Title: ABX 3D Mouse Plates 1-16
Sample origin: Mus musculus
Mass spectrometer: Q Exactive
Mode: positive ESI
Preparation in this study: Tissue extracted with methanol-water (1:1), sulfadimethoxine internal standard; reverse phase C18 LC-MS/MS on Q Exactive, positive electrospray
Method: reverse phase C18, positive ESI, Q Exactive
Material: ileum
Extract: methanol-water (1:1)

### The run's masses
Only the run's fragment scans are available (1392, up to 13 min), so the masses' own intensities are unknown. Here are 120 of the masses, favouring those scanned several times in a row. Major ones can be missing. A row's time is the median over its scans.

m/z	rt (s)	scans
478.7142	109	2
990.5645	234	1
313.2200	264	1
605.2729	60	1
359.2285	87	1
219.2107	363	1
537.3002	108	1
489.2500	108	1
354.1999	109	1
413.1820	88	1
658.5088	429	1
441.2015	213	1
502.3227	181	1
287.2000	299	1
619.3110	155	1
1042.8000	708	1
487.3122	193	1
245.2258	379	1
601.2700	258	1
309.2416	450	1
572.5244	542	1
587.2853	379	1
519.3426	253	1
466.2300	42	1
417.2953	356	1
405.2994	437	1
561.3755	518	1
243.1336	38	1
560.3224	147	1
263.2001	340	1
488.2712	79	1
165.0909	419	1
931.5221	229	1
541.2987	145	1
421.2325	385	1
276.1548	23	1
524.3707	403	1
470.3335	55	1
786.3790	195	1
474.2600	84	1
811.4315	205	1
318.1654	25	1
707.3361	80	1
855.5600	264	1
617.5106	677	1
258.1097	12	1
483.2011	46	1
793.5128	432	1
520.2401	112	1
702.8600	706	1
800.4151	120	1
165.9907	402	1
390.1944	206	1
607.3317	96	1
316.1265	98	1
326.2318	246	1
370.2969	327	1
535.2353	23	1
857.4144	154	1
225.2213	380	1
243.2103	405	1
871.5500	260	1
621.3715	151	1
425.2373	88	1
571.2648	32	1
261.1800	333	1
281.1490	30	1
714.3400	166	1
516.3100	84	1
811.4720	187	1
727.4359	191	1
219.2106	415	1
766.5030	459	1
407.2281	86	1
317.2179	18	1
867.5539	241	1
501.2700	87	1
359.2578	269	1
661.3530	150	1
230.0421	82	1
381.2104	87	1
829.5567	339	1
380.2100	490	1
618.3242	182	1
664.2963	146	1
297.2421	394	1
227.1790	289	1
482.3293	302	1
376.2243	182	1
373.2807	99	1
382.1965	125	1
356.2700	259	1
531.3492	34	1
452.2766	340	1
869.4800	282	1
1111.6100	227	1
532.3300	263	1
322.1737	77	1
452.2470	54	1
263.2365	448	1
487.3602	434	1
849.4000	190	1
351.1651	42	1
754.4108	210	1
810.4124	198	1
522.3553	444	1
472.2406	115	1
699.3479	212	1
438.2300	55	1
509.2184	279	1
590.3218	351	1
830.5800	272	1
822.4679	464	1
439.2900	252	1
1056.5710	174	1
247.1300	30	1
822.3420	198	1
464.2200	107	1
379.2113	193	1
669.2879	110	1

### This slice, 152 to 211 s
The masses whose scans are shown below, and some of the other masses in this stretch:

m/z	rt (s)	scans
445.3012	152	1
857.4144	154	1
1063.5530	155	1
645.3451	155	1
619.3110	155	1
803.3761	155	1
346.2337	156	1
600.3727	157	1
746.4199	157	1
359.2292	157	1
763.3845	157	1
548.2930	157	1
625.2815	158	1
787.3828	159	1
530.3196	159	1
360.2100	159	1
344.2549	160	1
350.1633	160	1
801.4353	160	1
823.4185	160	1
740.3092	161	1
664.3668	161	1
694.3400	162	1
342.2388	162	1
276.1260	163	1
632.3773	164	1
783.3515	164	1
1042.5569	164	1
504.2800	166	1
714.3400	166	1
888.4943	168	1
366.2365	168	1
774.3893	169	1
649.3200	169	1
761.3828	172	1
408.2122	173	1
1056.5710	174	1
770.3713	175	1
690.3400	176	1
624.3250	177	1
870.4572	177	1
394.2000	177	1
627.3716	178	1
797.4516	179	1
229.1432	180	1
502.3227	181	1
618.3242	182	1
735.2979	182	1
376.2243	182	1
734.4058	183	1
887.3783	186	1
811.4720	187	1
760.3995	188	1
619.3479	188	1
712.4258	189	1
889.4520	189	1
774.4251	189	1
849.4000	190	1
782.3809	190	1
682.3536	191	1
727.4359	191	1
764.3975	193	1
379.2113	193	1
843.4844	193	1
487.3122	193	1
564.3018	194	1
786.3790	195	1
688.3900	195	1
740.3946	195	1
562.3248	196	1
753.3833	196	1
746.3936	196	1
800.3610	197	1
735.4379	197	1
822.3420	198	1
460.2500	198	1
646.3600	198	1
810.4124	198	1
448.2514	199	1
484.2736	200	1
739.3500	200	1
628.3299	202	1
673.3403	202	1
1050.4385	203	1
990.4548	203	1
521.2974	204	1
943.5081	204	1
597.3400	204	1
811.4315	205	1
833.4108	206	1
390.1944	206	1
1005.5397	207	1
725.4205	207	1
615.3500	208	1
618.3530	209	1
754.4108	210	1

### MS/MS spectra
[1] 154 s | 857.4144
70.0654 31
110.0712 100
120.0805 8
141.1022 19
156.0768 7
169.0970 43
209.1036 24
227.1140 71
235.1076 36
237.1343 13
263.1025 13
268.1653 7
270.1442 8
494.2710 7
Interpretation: By mass alone: 169.0970 C8H13N2O2+, 156.0768 C6H10N3O2+, 141.1022 C7H13N2O+, 120.0805 C8H10N+, 110.0712 C5H8N3+, 70.0654 C4H8N+. Possible markers: 110.0712 (histidine immonium), 70.0654 (proline immonium). Formula: undetermined. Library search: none.

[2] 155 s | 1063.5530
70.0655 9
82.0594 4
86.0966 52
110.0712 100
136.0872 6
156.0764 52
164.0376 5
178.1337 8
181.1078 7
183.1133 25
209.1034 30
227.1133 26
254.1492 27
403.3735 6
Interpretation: By mass alone: 156.0764 C6H10N3O2+, 136.0872 C7H10N3+, 110.0712 C5H8N3+, 86.0966 C5H12N+, 70.0655 C4H8N+. Possible markers: 110.0712 (histidine immonium), 86.0966 (leucine or isoleucine immonium). Formula: undetermined. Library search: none.

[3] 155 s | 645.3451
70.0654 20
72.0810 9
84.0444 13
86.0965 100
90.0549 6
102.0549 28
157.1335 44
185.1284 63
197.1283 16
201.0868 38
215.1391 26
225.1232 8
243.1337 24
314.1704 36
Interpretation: Likely formula C28H48N6O11 ([M+H]+, ion C28H49N6O11+).
Peak formulas, by exact mass:
- 70.0654 C4H8N+
- 72.0810 C4H10N+
- 84.0444 C4H6NO+
- 86.0965 C5H12N+
- 90.0549 C3H8NO2+
- 102.0549 C4H8NO2+
- 157.1335 C8H17N2O+
- 185.1284 C9H17N2O2+
- 197.1283 C10H17N2O2+
- 201.0868 C8H13N2O4+
- 215.1391 C10H19N2O3+
- 225.1232 C11H17N2O3+
- 243.1337 C11H19N2O4+
- 314.1704 C14H24N3O5+

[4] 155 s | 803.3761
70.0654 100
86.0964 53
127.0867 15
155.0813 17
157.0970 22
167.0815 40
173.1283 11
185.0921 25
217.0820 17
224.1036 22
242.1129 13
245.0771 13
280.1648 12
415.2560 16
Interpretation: Tentative composition C33H55N8O15+. Likely class: Polypeptides.
Peak formulas, by exact mass:
- 70.0654 C4H8N+
- 86.0964 C5H12N+
- 127.0867 C6H11N2O+
- 155.0813 C7H11N2O2+
- 157.0970 C7H13N2O2+
- 167.0815 C8H11N2O2+
- 173.1283 C8H17N2O2+
- 185.0921 C8H13N2O3+
- 217.0820 C8H13N2O5+
- 224.1036 C10H14N3O3+
- 242.1129 C10H16N3O4+
- 280.1648 C14H22N3O3+

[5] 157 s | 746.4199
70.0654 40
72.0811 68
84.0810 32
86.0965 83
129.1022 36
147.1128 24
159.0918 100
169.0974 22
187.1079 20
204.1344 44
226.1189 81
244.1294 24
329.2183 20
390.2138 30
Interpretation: Likely formula C35H55N9O9 ([M+H]+, ion C35H56N9O9+).
Peak formulas, by exact mass:
- 70.0654 C4H8N+
- 72.0811 C4H10N+
- 84.0810 C5H10N+
- 86.0965 C5H12N+
- 147.1128 C6H15N2O2+
- 159.0918 C10H11N2+
- 169.0974 C8H13N2O2+
- 187.1079 C8H15N2O3+
- 204.1344 C8H18N3O3+
- 226.1189 C10H16N3O3+
- 244.1294 C10H18N3O4+

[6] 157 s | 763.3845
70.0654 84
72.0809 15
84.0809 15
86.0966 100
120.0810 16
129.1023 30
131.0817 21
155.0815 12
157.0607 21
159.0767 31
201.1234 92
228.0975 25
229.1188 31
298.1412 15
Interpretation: By mass alone: 159.0767 C6H11N2O3+, 157.0607 C6H9N2O3+, 155.0815 C7H11N2O2+, 131.0817 C5H11N2O2+, 120.0810 C8H10N+, 86.0966 C5H12N+, 84.0809 C5H10N+, 72.0809 C4H10N+, 70.0654 C4H8N+. Possible markers: 120.0810 (phenylalanine immonium), 86.0966 (leucine or isoleucine immonium), 70.0654 (proline immonium). Formula: undetermined. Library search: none.

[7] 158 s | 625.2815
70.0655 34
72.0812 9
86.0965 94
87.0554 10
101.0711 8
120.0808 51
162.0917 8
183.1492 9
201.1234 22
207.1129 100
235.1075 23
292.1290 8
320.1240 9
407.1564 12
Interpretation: Tentative composition C27H41N6O11+.
Peak formulas, by exact mass:
- 70.0655 C4H8N+
- 72.0812 C4H10N+
- 86.0965 C5H12N+
- 87.0554 C3H7N2O+
- 101.0711 C4H9N2O+
- 120.0808 C8H10N+
- 162.0917 C10H12NO+
- 183.1492 C10H19N2O+
- 201.1234 C9H17N2O3+
- 207.1129 C11H15N2O2+
- 235.1075 C12H15N2O3+
- 292.1290 C14H18N3O4+
- 320.1240 C15H18N3O5+

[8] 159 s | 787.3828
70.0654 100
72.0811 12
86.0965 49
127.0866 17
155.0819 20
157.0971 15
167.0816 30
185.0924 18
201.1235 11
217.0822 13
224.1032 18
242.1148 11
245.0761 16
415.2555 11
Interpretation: Tentative composition C33H55N8O14+. Likely class: Polypeptides.
Peak formulas, by exact mass:
- 70.0654 C4H8N+
- 72.0811 C4H10N+
- 86.0965 C5H12N+
- 127.0866 C6H11N2O+
- 155.0819 C7H11N2O2+
- 157.0971 C7H13N2O2+
- 167.0816 C8H11N2O2+
- 185.0924 C8H13N2O3+
- 201.1235 C9H17N2O3+
- 224.1032 C10H14N3O3+
- 242.1148 C11H12N7+
- 245.0761 C9H13N2O6+

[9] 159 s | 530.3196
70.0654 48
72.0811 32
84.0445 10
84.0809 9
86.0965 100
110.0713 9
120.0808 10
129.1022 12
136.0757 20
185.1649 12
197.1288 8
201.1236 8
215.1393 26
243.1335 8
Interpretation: By mass alone: 136.0757 C8H10NO+, 120.0808 C8H10N+, 110.0713 C5H8N3+, 86.0965 C5H12N+, 84.0809 C5H10N+, 84.0445 C4H6NO+, 72.0811 C4H10N+, 70.0654 C4H8N+. Possible markers: 136.0757 (tyrosine immonium), 86.0965 (leucine or isoleucine immonium), 70.0654 (proline immonium). Ranked ion formulas (unconfirmed): C27H45N3NaO6+ 0.13. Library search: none.

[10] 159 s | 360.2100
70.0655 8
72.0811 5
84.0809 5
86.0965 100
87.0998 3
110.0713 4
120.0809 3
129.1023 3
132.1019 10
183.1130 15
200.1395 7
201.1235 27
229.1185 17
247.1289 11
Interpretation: By mass alone: 132.1019 C6H14NO2+, 86.0965 C5H12N+, 70.0655 C4H8N+. Possible markers: 86.0965 (leucine or isoleucine immonium). Formula: undetermined. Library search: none.

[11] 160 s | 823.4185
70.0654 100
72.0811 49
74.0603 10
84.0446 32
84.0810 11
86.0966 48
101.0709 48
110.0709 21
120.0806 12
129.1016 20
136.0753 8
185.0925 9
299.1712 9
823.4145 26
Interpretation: By mass alone: 136.0753 C8H10NO+, 120.0806 C8H10N+, 110.0709 C5H8N3+, 101.0709 C4H9N2O+, 86.0966 C5H12N+, 84.0810 C5H10N+, 84.0446 C4H6NO+, 74.0603 C3H8NO+, 72.0811 C4H10N+, 70.0654 C4H8N+. Possible markers: 110.0709 (histidine immonium), 86.0966 (leucine or isoleucine immonium), 84.0446 (glutamate or glutamine fragment). Formula: undetermined. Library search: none.

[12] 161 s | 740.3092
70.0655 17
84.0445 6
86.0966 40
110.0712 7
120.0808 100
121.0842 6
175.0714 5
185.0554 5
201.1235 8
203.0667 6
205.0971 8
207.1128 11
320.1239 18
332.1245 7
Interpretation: Tentative composition C31H46N7O14+.
Peak formulas, by exact mass:
- 70.0655 C4H8N+
- 84.0445 C4H6NO+
- 86.0966 C5H12N+
- 110.0712 C5H8N3+
- 120.0808 C8H10N+
- 175.0714 C6H11N2O4+
- 185.0554 C7H9N2O4+
- 201.1235 C9H17N2O3+
- 205.0971 C11H13N2O2+
- 207.1128 C11H15N2O2+
- 320.1239 C15H18N3O5+

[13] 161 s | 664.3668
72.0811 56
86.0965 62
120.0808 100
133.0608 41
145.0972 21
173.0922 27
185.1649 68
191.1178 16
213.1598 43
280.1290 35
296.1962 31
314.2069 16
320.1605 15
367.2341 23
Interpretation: Likely formula C31H49N7O9 ([M+H]+, ion C31H50N7O9+). Likely class: Carboxylic acids and derivatives.
Peak formulas, by exact mass:
- 72.0811 C4H10N+
- 86.0965 C5H12N+
- 120.0808 C8H10N+
- 133.0608 C4H9N2O3+
- 145.0972 C6H13N2O2+
- 173.0922 C7H13N2O3+
- 185.1649 C10H21N2O+
- 191.1178 C11H15N2O+
- 213.1598 C11H21N2O2+
- 280.1290 C13H18N3O4+
- 296.1962 C15H26N3O3+
- 314.2069 C15H28N3O4+

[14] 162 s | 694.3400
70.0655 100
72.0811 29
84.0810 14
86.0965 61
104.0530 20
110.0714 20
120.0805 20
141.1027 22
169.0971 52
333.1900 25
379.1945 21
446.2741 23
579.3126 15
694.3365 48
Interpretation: By mass alone: 169.0971 C8H13N2O2+, 141.1027 C7H13N2O+, 120.0805 C8H10N+, 110.0714 C5H8N3+, 86.0965 C5H12N+, 84.0810 C5H10N+, 72.0811 C4H10N+, 70.0655 C4H8N+. Possible markers: 120.0805 (phenylalanine immonium), 110.0714 (histidine immonium), 86.0965 (leucine or isoleucine immonium). Formula: undetermined. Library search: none.

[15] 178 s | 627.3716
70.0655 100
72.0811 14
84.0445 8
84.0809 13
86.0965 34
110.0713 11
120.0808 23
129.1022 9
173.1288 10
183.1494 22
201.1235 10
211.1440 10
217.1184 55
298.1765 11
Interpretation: [M+H]+ of C29H50N6O9; a weak lead is CCC(C)C(NC(=O)C1CCCN1C(=O)C(NC(=O)C1CCCN1C(=O)C(NC(=O)C(N)CO)C(C)CC)C(C)O)C(=O)O or something close to it. Likely class: Polypeptides.
Peak formulas, by exact mass:
- 70.0655 C4H8N+
- 72.0811 C4H10N+
- 84.0445 C4H6NO+
- 84.0809 C5H10N+
- 86.0965 C5H12N+
- 110.0713 C5H8N3+
- 120.0808 C8H10N+
- 173.1288 C8H17N2O2+
- 183.1494 C10H19N2O+
- 201.1235 C9H17N2O3+
- 211.1440 C11H19N2O2+
- 217.1184 C9H17N2O4+
- 298.1765 C14H24N3O4+

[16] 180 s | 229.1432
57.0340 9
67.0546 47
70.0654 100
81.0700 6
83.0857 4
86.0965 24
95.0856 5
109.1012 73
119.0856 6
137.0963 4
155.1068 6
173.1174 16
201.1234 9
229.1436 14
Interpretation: By mass alone: 173.1174 C9H17O3+, 155.1068 C9H15O2+, 109.1012 C8H13+, 86.0965 C5H12N+, 81.0700 C6H9+, 70.0654 C4H8N+, 67.0546 C5H7+, 57.0340 C3H5O+. Possible markers: 86.0965 (leucine or isoleucine immonium), 70.0654 (proline immonium). Formula: undetermined. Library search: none.

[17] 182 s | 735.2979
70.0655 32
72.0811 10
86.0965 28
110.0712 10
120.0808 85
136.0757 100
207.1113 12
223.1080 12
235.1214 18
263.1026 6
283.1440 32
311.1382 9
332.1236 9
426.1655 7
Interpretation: By mass alone: 136.0757 C8H10NO+, 120.0808 C8H10N+, 110.0712 C5H8N3+, 86.0965 C5H12N+, 72.0811 C4H10N+, 70.0655 C4H8N+. Possible markers: 136.0757 (tyrosine immonium), 120.0808 (phenylalanine immonium), 86.0965 (leucine or isoleucine immonium). Ranked ion formulas (unconfirmed): C36H43N6O11+ 0.10. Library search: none.

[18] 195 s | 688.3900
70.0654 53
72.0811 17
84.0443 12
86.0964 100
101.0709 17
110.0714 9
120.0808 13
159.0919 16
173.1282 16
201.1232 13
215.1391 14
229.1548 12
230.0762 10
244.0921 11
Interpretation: Tentative composition C30H54N7O11+. A better scan would help confirm this.
Peak formulas, by exact mass:
- 70.0654 C4H8N+
- 72.0811 C4H10N+
- 84.0443 C4H6NO+
- 86.0964 C5H12N+
- 101.0709 C4H9N2O+
- 110.0714 C5H8N3+
- 120.0808 C8H10N+
- 159.0919 C10H11N2+
- 173.1282 C8H17N2O2+
- 201.1232 C9H17N2O3+
- 215.1391 C10H19N2O3+
- 229.1548 C11H21N2O3+
- 230.0762 C8H12N3O5+
- 244.0921 C9H14N3O5+

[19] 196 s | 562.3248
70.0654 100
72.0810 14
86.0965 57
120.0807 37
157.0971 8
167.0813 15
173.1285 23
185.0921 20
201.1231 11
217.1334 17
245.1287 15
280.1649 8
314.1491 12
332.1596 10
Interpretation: Likely formula C28H43N5O7 ([M+H]+, ion C28H44N5O7+). Likely class: Polypeptides. A better scan would help confirm this.
Possible structures for C28H43N5O7 [M+H]+ (probability):
- 0.15 CCC(C)C(NC(=O)C(CO)NC(=O)C1CCCN1C(=O)C(N)Cc1ccccc1)C(=O)NC(C(=O)O)C(C)C (in silico)
- 0.85 other
Peak formulas, by exact mass:
- 70.0654 C4H8N+
- 72.0810 C4H10N+
- 86.0965 C5H12N+
- 120.0807 C8H10N+
- 157.0971 C7H13N2O2+
- 167.0813 C8H11N2O2+
- 173.1285 C8H17N2O2+
- 185.0921 C8H13N2O3+
- 201.1231 C9H17N2O3+
- 217.1334 C13H17N2O+
- 245.1287 C14H17N2O2+
- 280.1649 C14H22N3O3+
- 314.1491 C17H20N3O3+
- 332.1596 C17H22N3O4+

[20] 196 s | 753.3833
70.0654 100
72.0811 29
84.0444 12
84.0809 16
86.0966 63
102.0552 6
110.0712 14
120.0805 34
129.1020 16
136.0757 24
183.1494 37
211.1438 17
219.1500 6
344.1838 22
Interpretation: Likely formula C38H52N6O10 ([M+H]+, ion C38H53N6O10+).
Peak formulas, by exact mass:
- 70.0654 C4H8N+
- 72.0811 C4H10N+
- 84.0444 C4H6NO+
- 84.0809 C5H10N+
- 86.0966 C5H12N+
- 102.0552 C4H8NO2+
- 110.0712 C5H8N3+
- 120.0805 C8H10N+
- 136.0757 C8H10NO+
- 183.1494 C10H19N2O+
- 211.1438 C11H19N2O2+
- 219.1500 C13H19N2O+

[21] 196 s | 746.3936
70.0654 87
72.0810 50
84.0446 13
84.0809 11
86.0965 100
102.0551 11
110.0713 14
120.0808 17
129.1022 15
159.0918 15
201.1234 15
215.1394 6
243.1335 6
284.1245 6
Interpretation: By mass alone: 159.0918 C10H11N2+, 120.0808 C8H10N+, 110.0713 C5H8N3+, 102.0551 C4H8NO2+, 86.0965 C5H12N+, 84.0809 C5H10N+, 84.0446 C4H6NO+, 72.0810 C4H10N+, 70.0654 C4H8N+. Possible markers: 120.0808 (phenylalanine immonium), 86.0965 (leucine or isoleucine immonium), 70.0654 (proline immonium). Formula: undetermined. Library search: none.

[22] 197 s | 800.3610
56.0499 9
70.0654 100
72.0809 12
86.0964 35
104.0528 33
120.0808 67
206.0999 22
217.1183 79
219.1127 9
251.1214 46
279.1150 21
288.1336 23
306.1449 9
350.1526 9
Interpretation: Tentative composition C38H54N7O10S+. Likely class: Polypeptides.
Peak formulas, by exact mass:
- 56.0499 C3H6N+
- 70.0654 C4H8N+
- 72.0809 C4H10N+
- 86.0964 C5H12N+
- 104.0528 C4H10NS+
- 120.0808 C8H10N+
- 217.1183 C9H17N2O4+
- 219.1127 C12H15N2O2+
- 251.1214 C13H19N2OS+
- 279.1150 C12H17N5OS+•

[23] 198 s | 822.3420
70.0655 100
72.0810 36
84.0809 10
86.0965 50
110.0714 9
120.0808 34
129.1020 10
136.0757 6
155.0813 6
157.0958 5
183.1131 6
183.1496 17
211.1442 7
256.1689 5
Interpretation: Likely formula C38H53N7O10S ([M+Na]+, ion C38H53N7NaO10S+). Another ion of the same compound would help confirm this.
Peak formulas, by exact mass:
- 70.0655 C4H8N+
- 72.0810 C4H10N+
- 84.0809 C5H10N+
- 86.0965 C5H12N+
- 110.0714 C5H8N3+
- 120.0808 C8H10N+
- 136.0757 C8H10NO+
- 155.0813 C7H11N2O2+
- 183.1131 C9H15N2O2+
- 183.1496 C10H19N2O+
- 211.1442 C11H19N2O2+
- 256.1689 C17H22NO+

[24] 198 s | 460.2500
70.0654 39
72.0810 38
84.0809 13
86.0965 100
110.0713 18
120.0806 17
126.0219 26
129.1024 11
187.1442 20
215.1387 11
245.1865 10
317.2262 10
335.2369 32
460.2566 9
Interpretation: By mass alone: 120.0806 C8H10N+, 110.0713 C5H8N3+, 86.0965 C5H12N+, 84.0809 C5H10N+, 72.0810 C4H10N+, 70.0654 C4H8N+. Possible markers: 120.0806 (phenylalanine immonium), 110.0713 (histidine immonium), 86.0965 (leucine or isoleucine immonium). Formula: undetermined. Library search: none.

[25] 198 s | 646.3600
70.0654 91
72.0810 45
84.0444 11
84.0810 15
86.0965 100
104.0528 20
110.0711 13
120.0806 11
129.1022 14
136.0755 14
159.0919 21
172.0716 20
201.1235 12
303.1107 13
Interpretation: By mass alone: 172.0716 C6H10N3O3+, 159.0919 C10H11N2+, 136.0755 C8H10NO+, 120.0806 C8H10N+, 110.0711 C5H8N3+, 86.0965 C5H12N+, 84.0810 C5H10N+, 84.0444 C4H6NO+, 72.0810 C4H10N+, 70.0654 C4H8N+. Possible markers: 159.0919 (tryptophan immonium), 86.0965 (leucine or isoleucine immonium), 70.0654 (proline immonium). Formula: undetermined. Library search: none.

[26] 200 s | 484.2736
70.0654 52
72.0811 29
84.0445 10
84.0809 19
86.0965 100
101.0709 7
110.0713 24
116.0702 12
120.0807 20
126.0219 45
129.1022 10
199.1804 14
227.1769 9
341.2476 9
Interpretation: Tentative composition C25H42NO6S+.
Possible structures (probability):
- 0.07 CC(CC(=O)NCCS(=O)(=O)O)C1CCC2C3C(O)CC4CC(=O)CCC4(C)C3CCC12C as [M+H]+ (in silico)
- 0.04 CC(CC(=O)NCCS(=O)(=O)O)C1CCC2C3C(O)C(O)C4CC(O)CCC4(C)C3CCC12C as [M+H-H2O]+ (in silico)
- 0.89 other
Peak formulas, by exact mass:
- 70.0654 C4H8N+
- 72.0811 C4H10N+
- 84.0445 C4H6NO+
- 84.0809 C5H10N+
- 86.0965 C5H12N+
- 116.0702 C5H10NO2+
- 120.0807 C8H10N+
- 126.0219 C2H8NO3S+
- 341.2476 C23H33O2+

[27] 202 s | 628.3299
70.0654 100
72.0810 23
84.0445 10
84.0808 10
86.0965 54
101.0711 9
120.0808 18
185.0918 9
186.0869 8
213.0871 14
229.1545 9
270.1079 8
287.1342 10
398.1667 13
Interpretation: Likely formula C27H45N7O10 ([M+H]+, ion C27H46N7O10+). A better scan would help confirm this.
Peak formulas, by exact mass:
- 70.0654 C4H8N+
- 72.0810 C4H10N+
- 84.0445 C4H6NO+
- 84.0808 C5H10N+
- 86.0965 C5H12N+
- 101.0711 C4H9N2O+
- 120.0808 C8H10N+
- 185.0918 C8H13N2O3+
- 186.0869 C7H12N3O3+
- 213.0871 C9H13N2O4+
- 229.1545 C11H21N2O3+
- 270.1079 C11H16N3O5+
- 398.1667 C16H24N5O7+

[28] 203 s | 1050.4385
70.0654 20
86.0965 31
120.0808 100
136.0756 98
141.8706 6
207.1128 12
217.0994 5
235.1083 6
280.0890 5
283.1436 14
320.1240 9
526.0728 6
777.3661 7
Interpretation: Tentative composition C49H64N9O17+.
Peak formulas, by exact mass:
- 70.0654 C4H8N+
- 86.0965 C5H12N+
- 120.0808 C8H10N+
- 136.0756 C8H10NO+
- 207.1128 C11H15N2O2+
- 235.1083 C12H15N2O3+
- 283.1436 C17H19N2O2+
- 320.1240 C15H18N3O5+

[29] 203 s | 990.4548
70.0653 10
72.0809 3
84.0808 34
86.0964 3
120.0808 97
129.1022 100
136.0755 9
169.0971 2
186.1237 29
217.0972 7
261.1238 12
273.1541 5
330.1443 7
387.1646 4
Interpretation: By mass alone: 136.0755 C8H10NO+, 120.0808 C8H10N+, 84.0808 C5H10N+, 70.0653 C4H8N+. Possible markers: 120.0808 (phenylalanine immonium), 84.0808 (lysine or pipecolate immonium). Formula: undetermined. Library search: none.

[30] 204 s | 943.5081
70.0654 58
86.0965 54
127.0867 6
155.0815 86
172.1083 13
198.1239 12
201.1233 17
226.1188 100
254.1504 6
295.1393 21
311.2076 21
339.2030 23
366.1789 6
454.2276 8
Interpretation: By mass alone: 172.1083 C7H14N3O2+, 155.0815 C7H11N2O2+, 127.0867 C6H11N2O+, 86.0965 C5H12N+, 70.0654 C4H8N+. Possible markers: 86.0965 (leucine or isoleucine immonium), 70.0654 (proline immonium). Formula: undetermined. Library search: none.

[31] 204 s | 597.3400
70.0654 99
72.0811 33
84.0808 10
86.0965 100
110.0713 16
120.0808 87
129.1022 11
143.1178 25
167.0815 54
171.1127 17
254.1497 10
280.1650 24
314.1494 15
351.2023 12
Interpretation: By mass alone: 171.1127 C8H15N2O2+, 167.0815 C8H11N2O2+, 143.1178 C7H15N2O+, 120.0808 C8H10N+, 110.0713 C5H8N3+, 86.0965 C5H12N+, 84.0808 C5H10N+, 72.0811 C4H10N+, 70.0654 C4H8N+. Possible markers: 120.0808 (phenylalanine immonium), 110.0713 (histidine immonium), 86.0965 (leucine or isoleucine immonium). Formula: undetermined. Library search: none.

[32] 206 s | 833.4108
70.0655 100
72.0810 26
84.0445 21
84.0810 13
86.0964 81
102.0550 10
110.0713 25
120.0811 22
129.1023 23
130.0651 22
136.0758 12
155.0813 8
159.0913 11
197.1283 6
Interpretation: By mass alone: 159.0913 C10H11N2+, 155.0813 C7H11N2O2+, 136.0758 C8H10NO+, 130.0651 C9H8N+, 120.0811 C8H10N+, 110.0713 C5H8N3+, 102.0550 C4H8NO2+, 86.0964 C5H12N+, 84.0810 C5H10N+, 84.0445 C4H6NO+, 72.0810 C4H10N+, 70.0655 C4H8N+. Possible markers: 130.0651 (indole methylene), 120.0811 (phenylalanine immonium), 110.0713 (histidine immonium). Formula: undetermined. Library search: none.

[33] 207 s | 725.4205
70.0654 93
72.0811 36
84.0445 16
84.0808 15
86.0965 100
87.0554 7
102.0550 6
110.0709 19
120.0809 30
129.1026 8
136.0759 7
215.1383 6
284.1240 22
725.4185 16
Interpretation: By mass alone: 136.0759 C8H10NO+, 120.0809 C8H10N+, 110.0709 C5H8N3+, 102.0550 C4H8NO2+, 87.0554 C3H7N2O+, 86.0965 C5H12N+, 84.0808 C5H10N+, 84.0445 C4H6NO+, 72.0811 C4H10N+, 70.0654 C4H8N+. Possible markers: 120.0809 (phenylalanine immonium), 110.0709 (histidine immonium), 86.0965 (leucine or isoleucine immonium). Formula: undetermined. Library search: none.

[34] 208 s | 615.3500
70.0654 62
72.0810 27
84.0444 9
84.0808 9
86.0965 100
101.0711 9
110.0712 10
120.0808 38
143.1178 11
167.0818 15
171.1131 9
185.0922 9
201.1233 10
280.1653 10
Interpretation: Tentative composition C31H47N6O7+.
Peak formulas, by exact mass:
- 70.0654 C4H8N+
- 72.0810 C4H10N+
- 84.0444 C4H6NO+
- 84.0808 C5H10N+
- 86.0965 C5H12N+
- 101.0711 C4H9N2O+
- 110.0712 C5H8N3+
- 120.0808 C8H10N+
- 143.1178 C7H15N2O+
- 167.0818 C8H11N2O2+
- 171.1131 C8H15N2O2+
- 185.0922 C8H13N2O3+
- 201.1233 C9H17N2O3+
- 280.1653 C14H22N3O3+

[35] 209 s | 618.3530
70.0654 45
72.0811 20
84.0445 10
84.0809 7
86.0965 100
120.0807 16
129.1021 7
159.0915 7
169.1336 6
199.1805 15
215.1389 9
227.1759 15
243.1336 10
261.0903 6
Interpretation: By mass alone: 169.1336 C9H17N2O+, 159.0915 C10H11N2+, 120.0807 C8H10N+, 86.0965 C5H12N+, 84.0809 C5H10N+, 84.0445 C4H6NO+, 72.0811 C4H10N+, 70.0654 C4H8N+. Possible markers: 120.0807 (phenylalanine immonium), 86.0965 (leucine or isoleucine immonium), 70.0654 (proline immonium). Ranked ion formulas (unconfirmed): C36H48N3O6+ 0.26. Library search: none.

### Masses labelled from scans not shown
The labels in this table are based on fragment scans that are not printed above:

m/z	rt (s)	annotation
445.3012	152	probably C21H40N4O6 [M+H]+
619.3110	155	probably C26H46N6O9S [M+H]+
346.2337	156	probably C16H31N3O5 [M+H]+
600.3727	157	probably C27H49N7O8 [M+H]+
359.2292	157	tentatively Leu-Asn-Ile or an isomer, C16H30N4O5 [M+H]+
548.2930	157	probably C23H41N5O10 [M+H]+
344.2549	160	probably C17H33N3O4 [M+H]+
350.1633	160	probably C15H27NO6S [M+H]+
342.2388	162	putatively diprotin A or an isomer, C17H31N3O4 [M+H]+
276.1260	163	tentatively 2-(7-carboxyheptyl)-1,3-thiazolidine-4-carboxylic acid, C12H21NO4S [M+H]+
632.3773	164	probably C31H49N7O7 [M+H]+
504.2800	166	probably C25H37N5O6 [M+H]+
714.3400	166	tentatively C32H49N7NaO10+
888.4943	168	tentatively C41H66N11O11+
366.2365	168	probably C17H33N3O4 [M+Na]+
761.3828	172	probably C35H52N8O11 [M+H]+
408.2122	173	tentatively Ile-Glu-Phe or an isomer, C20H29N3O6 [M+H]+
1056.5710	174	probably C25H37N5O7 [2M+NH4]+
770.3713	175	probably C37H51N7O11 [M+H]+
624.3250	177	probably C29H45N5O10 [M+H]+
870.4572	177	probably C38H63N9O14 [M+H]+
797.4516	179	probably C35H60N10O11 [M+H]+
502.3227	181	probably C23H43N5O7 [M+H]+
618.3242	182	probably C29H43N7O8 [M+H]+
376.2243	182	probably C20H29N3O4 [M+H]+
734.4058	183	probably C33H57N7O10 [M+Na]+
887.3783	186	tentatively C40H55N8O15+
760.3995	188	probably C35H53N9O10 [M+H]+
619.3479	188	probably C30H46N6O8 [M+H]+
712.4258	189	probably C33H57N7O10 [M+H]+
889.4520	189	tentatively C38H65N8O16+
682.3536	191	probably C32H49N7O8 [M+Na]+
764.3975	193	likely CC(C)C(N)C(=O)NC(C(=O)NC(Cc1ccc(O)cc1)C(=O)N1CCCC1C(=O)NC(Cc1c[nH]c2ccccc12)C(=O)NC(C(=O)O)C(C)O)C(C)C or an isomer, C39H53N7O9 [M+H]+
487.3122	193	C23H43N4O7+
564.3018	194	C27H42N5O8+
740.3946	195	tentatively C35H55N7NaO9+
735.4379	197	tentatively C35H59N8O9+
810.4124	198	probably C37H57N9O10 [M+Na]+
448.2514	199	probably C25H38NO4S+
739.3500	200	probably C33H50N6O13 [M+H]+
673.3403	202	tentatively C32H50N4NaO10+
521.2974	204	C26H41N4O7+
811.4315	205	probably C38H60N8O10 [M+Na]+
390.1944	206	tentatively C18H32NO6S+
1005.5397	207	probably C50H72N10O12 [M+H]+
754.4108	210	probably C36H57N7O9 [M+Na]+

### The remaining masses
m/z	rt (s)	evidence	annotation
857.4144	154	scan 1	unassigned
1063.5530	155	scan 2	unassigned
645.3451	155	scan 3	probably C28H48N6O11 [M+H]+
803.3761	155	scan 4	tentatively C33H55N8O15+
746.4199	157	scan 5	probably C35H55N9O9 [M+H]+
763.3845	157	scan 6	unassigned
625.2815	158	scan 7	tentatively C27H41N6O11+
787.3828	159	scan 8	tentatively C33H55N8O14+
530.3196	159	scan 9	unassigned
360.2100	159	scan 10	unassigned
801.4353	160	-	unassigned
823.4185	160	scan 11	unassigned
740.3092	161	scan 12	tentatively C31H46N7O14+
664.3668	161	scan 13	probably C31H49N7O9 [M+H]+
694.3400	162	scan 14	unassigned
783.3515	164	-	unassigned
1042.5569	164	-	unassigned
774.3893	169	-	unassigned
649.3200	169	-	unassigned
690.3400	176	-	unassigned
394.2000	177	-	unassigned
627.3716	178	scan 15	tentatively CCC(C)C(NC(=O)C1CCCN1C(=O)C(NC(=O)C1CCCN1C(=O)C(NC(=O)C(N)CO)C(C)CC)C(C)O)C(=O)O or an isomer, C29H50N6O9 [M+H]+
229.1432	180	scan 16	unassigned
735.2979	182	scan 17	unassigned
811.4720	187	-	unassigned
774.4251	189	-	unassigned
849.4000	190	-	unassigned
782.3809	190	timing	probably [M+Na]+ of the molecule that gives 760.3995 (C35H53N9O10)
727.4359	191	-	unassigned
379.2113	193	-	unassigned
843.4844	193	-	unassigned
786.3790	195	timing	probably [M+Na]+ of the molecule that gives 764.3975 (C39H53N7O9)
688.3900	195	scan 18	tentatively C30H54N7O11+
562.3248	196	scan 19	probably C28H43N5O7 [M+H]+
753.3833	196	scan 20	probably C38H52N6O10 [M+H]+
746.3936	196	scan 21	unassigned
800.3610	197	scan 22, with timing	probably [M+H]+ of the molecule that gives 822.3420 (C38H53N7O10S)
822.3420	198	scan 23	probably C38H53N7O10S [M+Na]+
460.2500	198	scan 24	unassigned
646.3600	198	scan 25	unassigned
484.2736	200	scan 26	tentatively C25H42NO6S+
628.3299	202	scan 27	probably C27H45N7O10 [M+H]+
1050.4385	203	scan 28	tentatively C49H64N9O17+
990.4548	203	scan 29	unassigned
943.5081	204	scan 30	unassigned
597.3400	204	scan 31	unassigned
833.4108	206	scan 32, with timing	probably [M+2Na-H]+ of the molecule that gives 811.4315 (C38H60N8O10)
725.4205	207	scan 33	unassigned
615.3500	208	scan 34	tentatively C31H47N6O7+
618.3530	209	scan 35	unassigned

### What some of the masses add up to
- At 188 s, 2 masses probably come from one molecule, C35H53N9O10: 760.3995 [M+H]+ and 782.3809 [M+Na]+.
- At 193 s, 2 masses probably come from one molecule, likely CC(C)C(N)C(=O)NC(C(=O)NC(Cc1ccc(O)cc1)C(=O)N1CCCC1C(=O)NC(Cc1c[nH]c2ccccc12)C(=O)NC(C(=O)O)C(C)O)C(C)C or an isomer (C39H53N7O9): 764.3975 [M+H]+ and 786.3790 [M+Na]+.
- At 198 s, 2 masses probably come from one molecule, C38H53N7O10S: 822.3420 [M+Na]+ and 800.3610 [M+H]+.
- At 205 s, 2 masses probably come from one molecule, C38H60N8O10: 811.4315 [M+Na]+ and 833.4108 [M+2Na-H]+.